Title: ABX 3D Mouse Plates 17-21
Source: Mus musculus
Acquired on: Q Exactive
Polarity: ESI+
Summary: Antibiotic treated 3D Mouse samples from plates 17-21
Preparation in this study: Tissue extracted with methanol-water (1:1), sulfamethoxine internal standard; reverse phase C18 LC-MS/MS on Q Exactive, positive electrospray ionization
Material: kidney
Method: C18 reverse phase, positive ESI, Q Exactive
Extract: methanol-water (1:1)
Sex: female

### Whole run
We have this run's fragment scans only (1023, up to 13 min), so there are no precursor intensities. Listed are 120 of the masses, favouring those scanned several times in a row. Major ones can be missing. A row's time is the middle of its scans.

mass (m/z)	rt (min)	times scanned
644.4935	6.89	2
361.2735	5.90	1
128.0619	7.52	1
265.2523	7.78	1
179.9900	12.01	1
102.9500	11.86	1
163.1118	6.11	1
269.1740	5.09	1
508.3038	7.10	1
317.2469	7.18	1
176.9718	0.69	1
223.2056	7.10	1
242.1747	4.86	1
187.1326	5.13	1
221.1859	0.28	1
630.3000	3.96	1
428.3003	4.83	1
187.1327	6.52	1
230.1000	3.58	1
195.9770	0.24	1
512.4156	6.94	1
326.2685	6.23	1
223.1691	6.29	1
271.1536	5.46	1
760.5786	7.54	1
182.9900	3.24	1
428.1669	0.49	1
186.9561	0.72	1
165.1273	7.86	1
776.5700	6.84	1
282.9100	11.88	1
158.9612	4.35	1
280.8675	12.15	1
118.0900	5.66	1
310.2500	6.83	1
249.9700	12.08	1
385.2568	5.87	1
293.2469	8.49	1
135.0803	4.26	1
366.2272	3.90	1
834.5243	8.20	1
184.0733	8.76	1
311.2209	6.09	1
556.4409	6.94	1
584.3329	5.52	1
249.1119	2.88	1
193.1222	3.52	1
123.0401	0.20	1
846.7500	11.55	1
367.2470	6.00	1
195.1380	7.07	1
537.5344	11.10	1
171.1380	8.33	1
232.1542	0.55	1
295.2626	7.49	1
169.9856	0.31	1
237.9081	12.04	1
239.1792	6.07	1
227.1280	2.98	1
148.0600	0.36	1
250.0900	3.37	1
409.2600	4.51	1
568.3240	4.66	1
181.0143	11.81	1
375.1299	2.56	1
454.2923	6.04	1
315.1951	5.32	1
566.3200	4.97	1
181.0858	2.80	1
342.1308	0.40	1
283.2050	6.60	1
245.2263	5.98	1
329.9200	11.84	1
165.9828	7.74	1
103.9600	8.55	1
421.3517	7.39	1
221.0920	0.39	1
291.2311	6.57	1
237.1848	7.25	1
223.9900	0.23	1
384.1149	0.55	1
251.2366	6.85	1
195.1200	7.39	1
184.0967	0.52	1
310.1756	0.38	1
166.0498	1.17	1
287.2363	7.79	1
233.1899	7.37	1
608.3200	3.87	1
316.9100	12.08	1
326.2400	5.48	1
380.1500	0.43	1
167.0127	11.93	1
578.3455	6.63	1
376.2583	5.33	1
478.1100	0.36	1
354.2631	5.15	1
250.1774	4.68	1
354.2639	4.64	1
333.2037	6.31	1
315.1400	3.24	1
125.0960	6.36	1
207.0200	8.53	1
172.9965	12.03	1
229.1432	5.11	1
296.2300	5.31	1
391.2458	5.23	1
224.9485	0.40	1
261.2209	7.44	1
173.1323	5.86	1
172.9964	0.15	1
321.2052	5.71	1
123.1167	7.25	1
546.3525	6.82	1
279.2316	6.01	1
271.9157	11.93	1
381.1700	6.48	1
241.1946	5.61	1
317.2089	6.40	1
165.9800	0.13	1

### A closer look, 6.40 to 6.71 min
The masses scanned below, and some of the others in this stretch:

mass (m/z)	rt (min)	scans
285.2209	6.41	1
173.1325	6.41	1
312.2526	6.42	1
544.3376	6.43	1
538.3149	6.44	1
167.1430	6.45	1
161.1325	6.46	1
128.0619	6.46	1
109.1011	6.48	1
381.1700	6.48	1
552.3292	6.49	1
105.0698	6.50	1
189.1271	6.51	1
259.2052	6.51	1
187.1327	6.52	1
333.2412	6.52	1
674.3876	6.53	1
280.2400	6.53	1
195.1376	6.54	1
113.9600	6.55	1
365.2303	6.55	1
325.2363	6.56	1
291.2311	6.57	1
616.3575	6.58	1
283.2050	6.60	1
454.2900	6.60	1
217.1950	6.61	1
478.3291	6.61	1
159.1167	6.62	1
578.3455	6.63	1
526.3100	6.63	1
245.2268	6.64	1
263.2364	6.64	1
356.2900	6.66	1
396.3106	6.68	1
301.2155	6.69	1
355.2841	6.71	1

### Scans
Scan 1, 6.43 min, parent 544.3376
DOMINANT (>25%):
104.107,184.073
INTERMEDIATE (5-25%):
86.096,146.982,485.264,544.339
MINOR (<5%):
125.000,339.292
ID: Tentatively the lipid LPC 20:4 (C28H50NO7P, [M+H]+). Estimated probability 0.60.
Fragment ions: m/z 86.096 C5H12N+; m/z 104.107 C5H14NO+; m/z 125.000 C2H6O4P+; m/z 184.073 C5H15NO4P+; m/z 544.339 precursor

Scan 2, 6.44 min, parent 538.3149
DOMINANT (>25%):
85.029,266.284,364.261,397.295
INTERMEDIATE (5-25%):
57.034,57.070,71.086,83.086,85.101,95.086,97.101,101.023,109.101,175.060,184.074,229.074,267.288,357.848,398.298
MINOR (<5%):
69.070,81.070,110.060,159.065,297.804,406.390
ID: Ion formula probably C25H49NO9P+. Estimated probability 0.62.
Fragment ions: m/z 57.034 C3H5O+; m/z 57.070 C4H9+; m/z 69.070 C5H9+; m/z 71.086 C5H11+; m/z 81.070 C6H9+; m/z 83.086 C6H11+; m/z 85.029 C4H5O2+; m/z 85.101 C6H13+; m/z 95.086 C7H11+; m/z 97.101 C7H13+; m/z 101.023 C4H5O3+; m/z 109.101 C8H13+; m/z 110.060 C6H8NO+; m/z 159.065 C7H11O4+; m/z 175.060 C7H11O5+; m/z 184.074 C5H15NO4P+; m/z 229.074 C13H11NO3+•; m/z 266.284 C18H36N+; m/z 364.261 C18H39NO4P+; m/z 397.295 C23H41O5+

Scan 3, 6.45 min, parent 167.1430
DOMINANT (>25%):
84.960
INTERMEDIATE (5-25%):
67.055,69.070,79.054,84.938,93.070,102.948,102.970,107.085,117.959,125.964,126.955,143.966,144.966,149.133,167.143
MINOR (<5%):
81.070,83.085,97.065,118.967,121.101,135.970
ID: Ion formula C11H19O+; adduct and structure open. This scan alone may not settle the call. Some main peaks are unassigned, so the spectrum may be mixed.

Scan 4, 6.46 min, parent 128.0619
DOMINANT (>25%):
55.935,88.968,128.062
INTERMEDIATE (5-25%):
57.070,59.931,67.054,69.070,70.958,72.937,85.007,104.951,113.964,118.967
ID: Unassigned.

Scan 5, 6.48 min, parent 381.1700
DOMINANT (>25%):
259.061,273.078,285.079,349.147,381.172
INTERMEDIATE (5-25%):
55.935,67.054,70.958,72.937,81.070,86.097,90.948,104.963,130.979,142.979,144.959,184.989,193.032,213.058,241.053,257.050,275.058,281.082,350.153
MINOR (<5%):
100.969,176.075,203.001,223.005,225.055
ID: Likely iron adduct ion: FeC17H31N3O3+. Estimated probability 0.69.

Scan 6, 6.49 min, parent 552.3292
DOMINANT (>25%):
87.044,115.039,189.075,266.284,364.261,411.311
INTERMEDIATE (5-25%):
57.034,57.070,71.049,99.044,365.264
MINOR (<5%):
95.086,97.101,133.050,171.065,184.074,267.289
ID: Ion formula probably C26H51NO9P+. Estimated probability 0.58.
Fragment ions: m/z 57.034 C3H5O+; m/z 57.070 C4H9+; m/z 71.049 C4H7O+; m/z 87.044 C4H7O2+; m/z 95.086 C7H11+; m/z 97.101 C7H13+; m/z 99.044 C5H7O2+; m/z 115.039 C5H7O3+; m/z 133.050 C5H9O4+; m/z 171.065 C8H11O4+; m/z 184.074 C5H15NO4P+; m/z 189.075 C8H13O5+; m/z 266.284 C18H36N+; m/z 364.261 C18H39NO4P+; m/z 411.311 C24H43O5+

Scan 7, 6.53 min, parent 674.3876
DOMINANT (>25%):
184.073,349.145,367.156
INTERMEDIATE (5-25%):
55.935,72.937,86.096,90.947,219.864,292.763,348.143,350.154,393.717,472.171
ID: Formula candidates: C30H61NO13P+ 0.16. Small ions: 86.096 C5H12N+.

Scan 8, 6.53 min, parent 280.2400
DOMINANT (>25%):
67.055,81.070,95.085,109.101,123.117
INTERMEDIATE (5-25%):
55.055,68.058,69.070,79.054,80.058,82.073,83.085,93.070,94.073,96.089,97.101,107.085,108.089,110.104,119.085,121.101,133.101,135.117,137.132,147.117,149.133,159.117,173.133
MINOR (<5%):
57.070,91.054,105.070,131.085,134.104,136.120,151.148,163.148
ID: Ion formula probably C16H35KN+. This ion alone may not settle the call.

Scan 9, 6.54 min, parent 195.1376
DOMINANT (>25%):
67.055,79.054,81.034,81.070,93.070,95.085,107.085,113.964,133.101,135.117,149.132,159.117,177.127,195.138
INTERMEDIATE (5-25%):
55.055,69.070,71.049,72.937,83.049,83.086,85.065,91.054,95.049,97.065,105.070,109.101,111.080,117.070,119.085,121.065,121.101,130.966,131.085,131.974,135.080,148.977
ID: Ion formula C12H19O2+; adduct and structure open. Estimated probability 1.00.
Fragment ions: m/z 55.055 C4H7+; m/z 67.055 C5H7+; m/z 69.070 C5H9+; m/z 71.049 C4H7O+; m/z 79.054 C6H7+; m/z 81.034 C5H5O+; m/z 81.070 C6H9+; m/z 83.049 C5H7O+; m/z 83.086 C6H11+; m/z 85.065 C5H9O+; m/z 91.054 C7H7+; m/z 93.070 C7H9+; m/z 95.049 C6H7O+; m/z 95.085 C7H11+; m/z 97.065 C6H9O+; m/z 105.070 C8H9+; m/z 107.085 C8H11+; m/z 109.101 C8H13+; m/z 111.080 C7H11O+; m/z 117.070 C9H9+; m/z 119.085 C9H11+; m/z 121.065 C8H9O+; m/z 121.101 C9H13+; m/z 131.085 C10H11+; m/z 133.101 C10H13+; m/z 135.080 C9H11O+; m/z 135.117 C10H15+; m/z 149.132 C11H17+; m/z 159.117 C12H15+; m/z 177.127 C12H17O+; m/z 195.138 precursor

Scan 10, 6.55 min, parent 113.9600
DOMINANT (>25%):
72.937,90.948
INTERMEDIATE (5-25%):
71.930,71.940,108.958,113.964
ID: Reads as inorganic or metal-containing ion. Estimated probability 0.80.

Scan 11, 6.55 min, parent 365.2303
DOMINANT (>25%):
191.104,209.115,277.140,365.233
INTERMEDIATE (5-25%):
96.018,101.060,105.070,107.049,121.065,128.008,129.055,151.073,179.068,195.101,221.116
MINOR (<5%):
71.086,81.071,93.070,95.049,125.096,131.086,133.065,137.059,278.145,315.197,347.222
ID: Small ions: 129.055 C6H9O3+, 121.065 C8H9O+, 107.049 C7H7O+, 105.070 C8H9+, 101.060 C5H9O2+.

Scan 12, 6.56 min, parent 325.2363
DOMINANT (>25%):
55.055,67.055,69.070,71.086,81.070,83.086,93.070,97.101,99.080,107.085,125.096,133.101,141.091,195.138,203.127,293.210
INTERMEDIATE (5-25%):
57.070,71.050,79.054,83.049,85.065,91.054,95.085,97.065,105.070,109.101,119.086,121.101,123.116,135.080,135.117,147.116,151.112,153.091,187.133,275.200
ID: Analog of FA 18:3;O; mass difference +30.0106, +CH2O. Likely C19H32O4, observed as [M+H]+. The scaffold is a hypothesis.
Fragment ions: m/z 55.055 C4H7+; m/z 57.070 C4H9+; m/z 67.055 C5H7+; m/z 69.070 C5H9+; m/z 71.050 C4H7O+; m/z 71.086 C5H11+; m/z 79.054 C6H7+; m/z 81.070 C6H9+; m/z 83.049 C5H7O+; m/z 83.086 C6H11+; m/z 85.065 C5H9O+; m/z 91.054 C7H7+; m/z 93.070 C7H9+; m/z 95.085 C7H11+; m/z 97.065 C6H9O+; m/z 97.101 C7H13+; m/z 99.080 C6H11O+; m/z 105.070 C8H9+; m/z 107.085 C8H11+; m/z 109.101 C8H13+; m/z 119.086 C9H11+; m/z 121.101 C9H13+; m/z 123.116 C9H15+; m/z 125.096 C8H13O+; m/z 133.101 C10H13+; m/z 135.080 C9H11O+; m/z 135.117 C10H15+; m/z 147.116 C11H15+; m/z 151.112 C10H15O+; m/z 153.091 C9H13O2+; m/z 195.138 C12H19O2+

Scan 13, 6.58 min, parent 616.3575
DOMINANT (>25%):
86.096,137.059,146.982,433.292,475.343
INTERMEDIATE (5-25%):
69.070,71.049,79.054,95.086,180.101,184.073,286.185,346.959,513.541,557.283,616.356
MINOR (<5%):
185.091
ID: Ion formula C29H56NNaO9P+; adduct and structure open. Estimated probability 0.94. Likely class: Glycerophospholipids. This scan alone may not settle the call.
Fragment ions: m/z 69.070 C5H9+; m/z 71.049 C4H7O+; m/z 79.054 C6H7+; m/z 86.096 C5H12N+; m/z 95.086 C7H11+; m/z 137.059 C8H9O2+; m/z 146.982 C2H5NaO4P+; m/z 180.101 C10H14NO2+; m/z 433.292 C24H42NaO5+; m/z 557.283 C26H47NaO9P+; m/z 616.356 precursor

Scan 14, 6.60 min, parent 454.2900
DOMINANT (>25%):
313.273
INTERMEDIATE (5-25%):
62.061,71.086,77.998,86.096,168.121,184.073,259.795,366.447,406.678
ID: Formula candidates: C23H40N3O6+ 0.39. Small ions: 86.096 C5H12N+, 71.086 C5H11+, 62.061 C2H8NO+.

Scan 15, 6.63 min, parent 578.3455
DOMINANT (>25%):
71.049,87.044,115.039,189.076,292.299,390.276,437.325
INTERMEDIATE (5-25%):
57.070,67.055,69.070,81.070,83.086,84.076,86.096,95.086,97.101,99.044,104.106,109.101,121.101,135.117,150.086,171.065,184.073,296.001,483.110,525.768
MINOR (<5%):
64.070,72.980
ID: Ion formula probably C28H53NO9P+. Estimated probability 0.81.
Fragment ions: m/z 57.070 C4H9+; m/z 67.055 C5H7+; m/z 69.070 C5H9+; m/z 71.049 C4H7O+; m/z 81.070 C6H9+; m/z 83.086 C6H11+; m/z 86.096 C5H12N+; m/z 87.044 C4H7O2+; m/z 95.086 C7H11+; m/z 97.101 C7H13+; m/z 99.044 C5H7O2+; m/z 104.106 C5H14NO+; m/z 109.101 C8H13+; m/z 115.039 C5H7O3+; m/z 121.101 C9H13+; m/z 135.117 C10H15+; m/z 171.065 C8H11O4+; m/z 184.073 C5H15NO4P+; m/z 189.076 C8H13O5+; m/z 292.299 C20H38N+; m/z 390.276 C20H41NO4P+; m/z 437.325 C26H45O5+

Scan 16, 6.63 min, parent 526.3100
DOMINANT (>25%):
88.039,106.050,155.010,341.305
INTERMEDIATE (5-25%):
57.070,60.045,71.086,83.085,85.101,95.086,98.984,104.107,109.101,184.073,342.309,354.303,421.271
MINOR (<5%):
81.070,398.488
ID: Small ions: 109.101 C8H13+, 106.050 C3H8NO3+, 104.107 C5H14NO+, 95.086 C7H11+, 88.039 C3H6NO2+, 85.101 C6H13+, 83.085 C6H11+, 71.086 C5H11+, 60.045 C2H6NO+, 57.070 C4H9+.

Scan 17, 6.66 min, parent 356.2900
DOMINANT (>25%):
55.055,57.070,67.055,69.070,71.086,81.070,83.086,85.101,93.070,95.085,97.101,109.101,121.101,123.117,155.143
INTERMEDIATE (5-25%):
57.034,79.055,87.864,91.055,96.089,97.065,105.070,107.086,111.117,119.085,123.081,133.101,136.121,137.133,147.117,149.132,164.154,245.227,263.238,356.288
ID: Small ions: 155.143 C10H19O+, 149.132 C11H17+, 147.117 C11H15+, 137.133 C10H17+, 133.101 C10H13+, 123.117 C9H15+, 123.081 C8H11O+, 121.101 C9H13+, 119.085 C9H11+, 111.117 C8H15+, 109.101 C8H13+, 107.086 C8H11+, 105.070 C8H9+, 97.101 C7H13+, 97.065 C6H9O+, 95.085 C7H11+, 93.070 C7H9+, 91.055 C7H7+, 85.101 C6H13+, 83.086 C6H11+, 81.070 C6H9+, 79.055 C6H7+, 71.086 C5H11+, 69.070 C5H9+, 67.055 C5H7+, 57.070 C4H9+, 57.034 C3H5O+.

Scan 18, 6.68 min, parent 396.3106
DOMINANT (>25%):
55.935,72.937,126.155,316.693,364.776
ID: Ion formula probably C23H42NO4+.

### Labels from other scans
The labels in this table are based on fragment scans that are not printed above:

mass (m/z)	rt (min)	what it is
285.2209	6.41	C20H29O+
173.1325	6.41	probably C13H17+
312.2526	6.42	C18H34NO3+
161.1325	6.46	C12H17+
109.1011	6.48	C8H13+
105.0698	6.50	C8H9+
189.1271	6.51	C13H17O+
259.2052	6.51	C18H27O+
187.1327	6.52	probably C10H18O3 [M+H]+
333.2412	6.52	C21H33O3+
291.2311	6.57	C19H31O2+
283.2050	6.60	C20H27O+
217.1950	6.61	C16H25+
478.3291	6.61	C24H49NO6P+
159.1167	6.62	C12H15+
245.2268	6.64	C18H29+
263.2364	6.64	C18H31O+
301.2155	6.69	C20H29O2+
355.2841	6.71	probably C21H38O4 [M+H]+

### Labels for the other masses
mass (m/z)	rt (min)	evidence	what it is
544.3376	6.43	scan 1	tentatively LPC 20:4, C28H50NO7P [M+H]+
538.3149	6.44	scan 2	tentatively C25H49NO9P+
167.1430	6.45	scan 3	probably C11H19O+ (the spectrum may be mixed)
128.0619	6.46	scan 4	no label
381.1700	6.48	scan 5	probably an iron adduct ion
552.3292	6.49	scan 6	tentatively C26H51NO9P+
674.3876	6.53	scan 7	no label
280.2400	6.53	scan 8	tentatively C16H35KN+
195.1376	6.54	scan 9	C12H19O2+
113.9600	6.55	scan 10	probably an inorganic or metal-containing ion
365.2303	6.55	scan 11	no label
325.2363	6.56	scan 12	probably C19H32O4 [M+H]+
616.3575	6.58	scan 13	probably C29H56NNaO9P+
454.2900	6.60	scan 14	no label
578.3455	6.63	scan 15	tentatively C28H53NO9P+
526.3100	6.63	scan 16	no label
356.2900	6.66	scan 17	no label
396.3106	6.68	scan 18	tentatively C23H42NO4+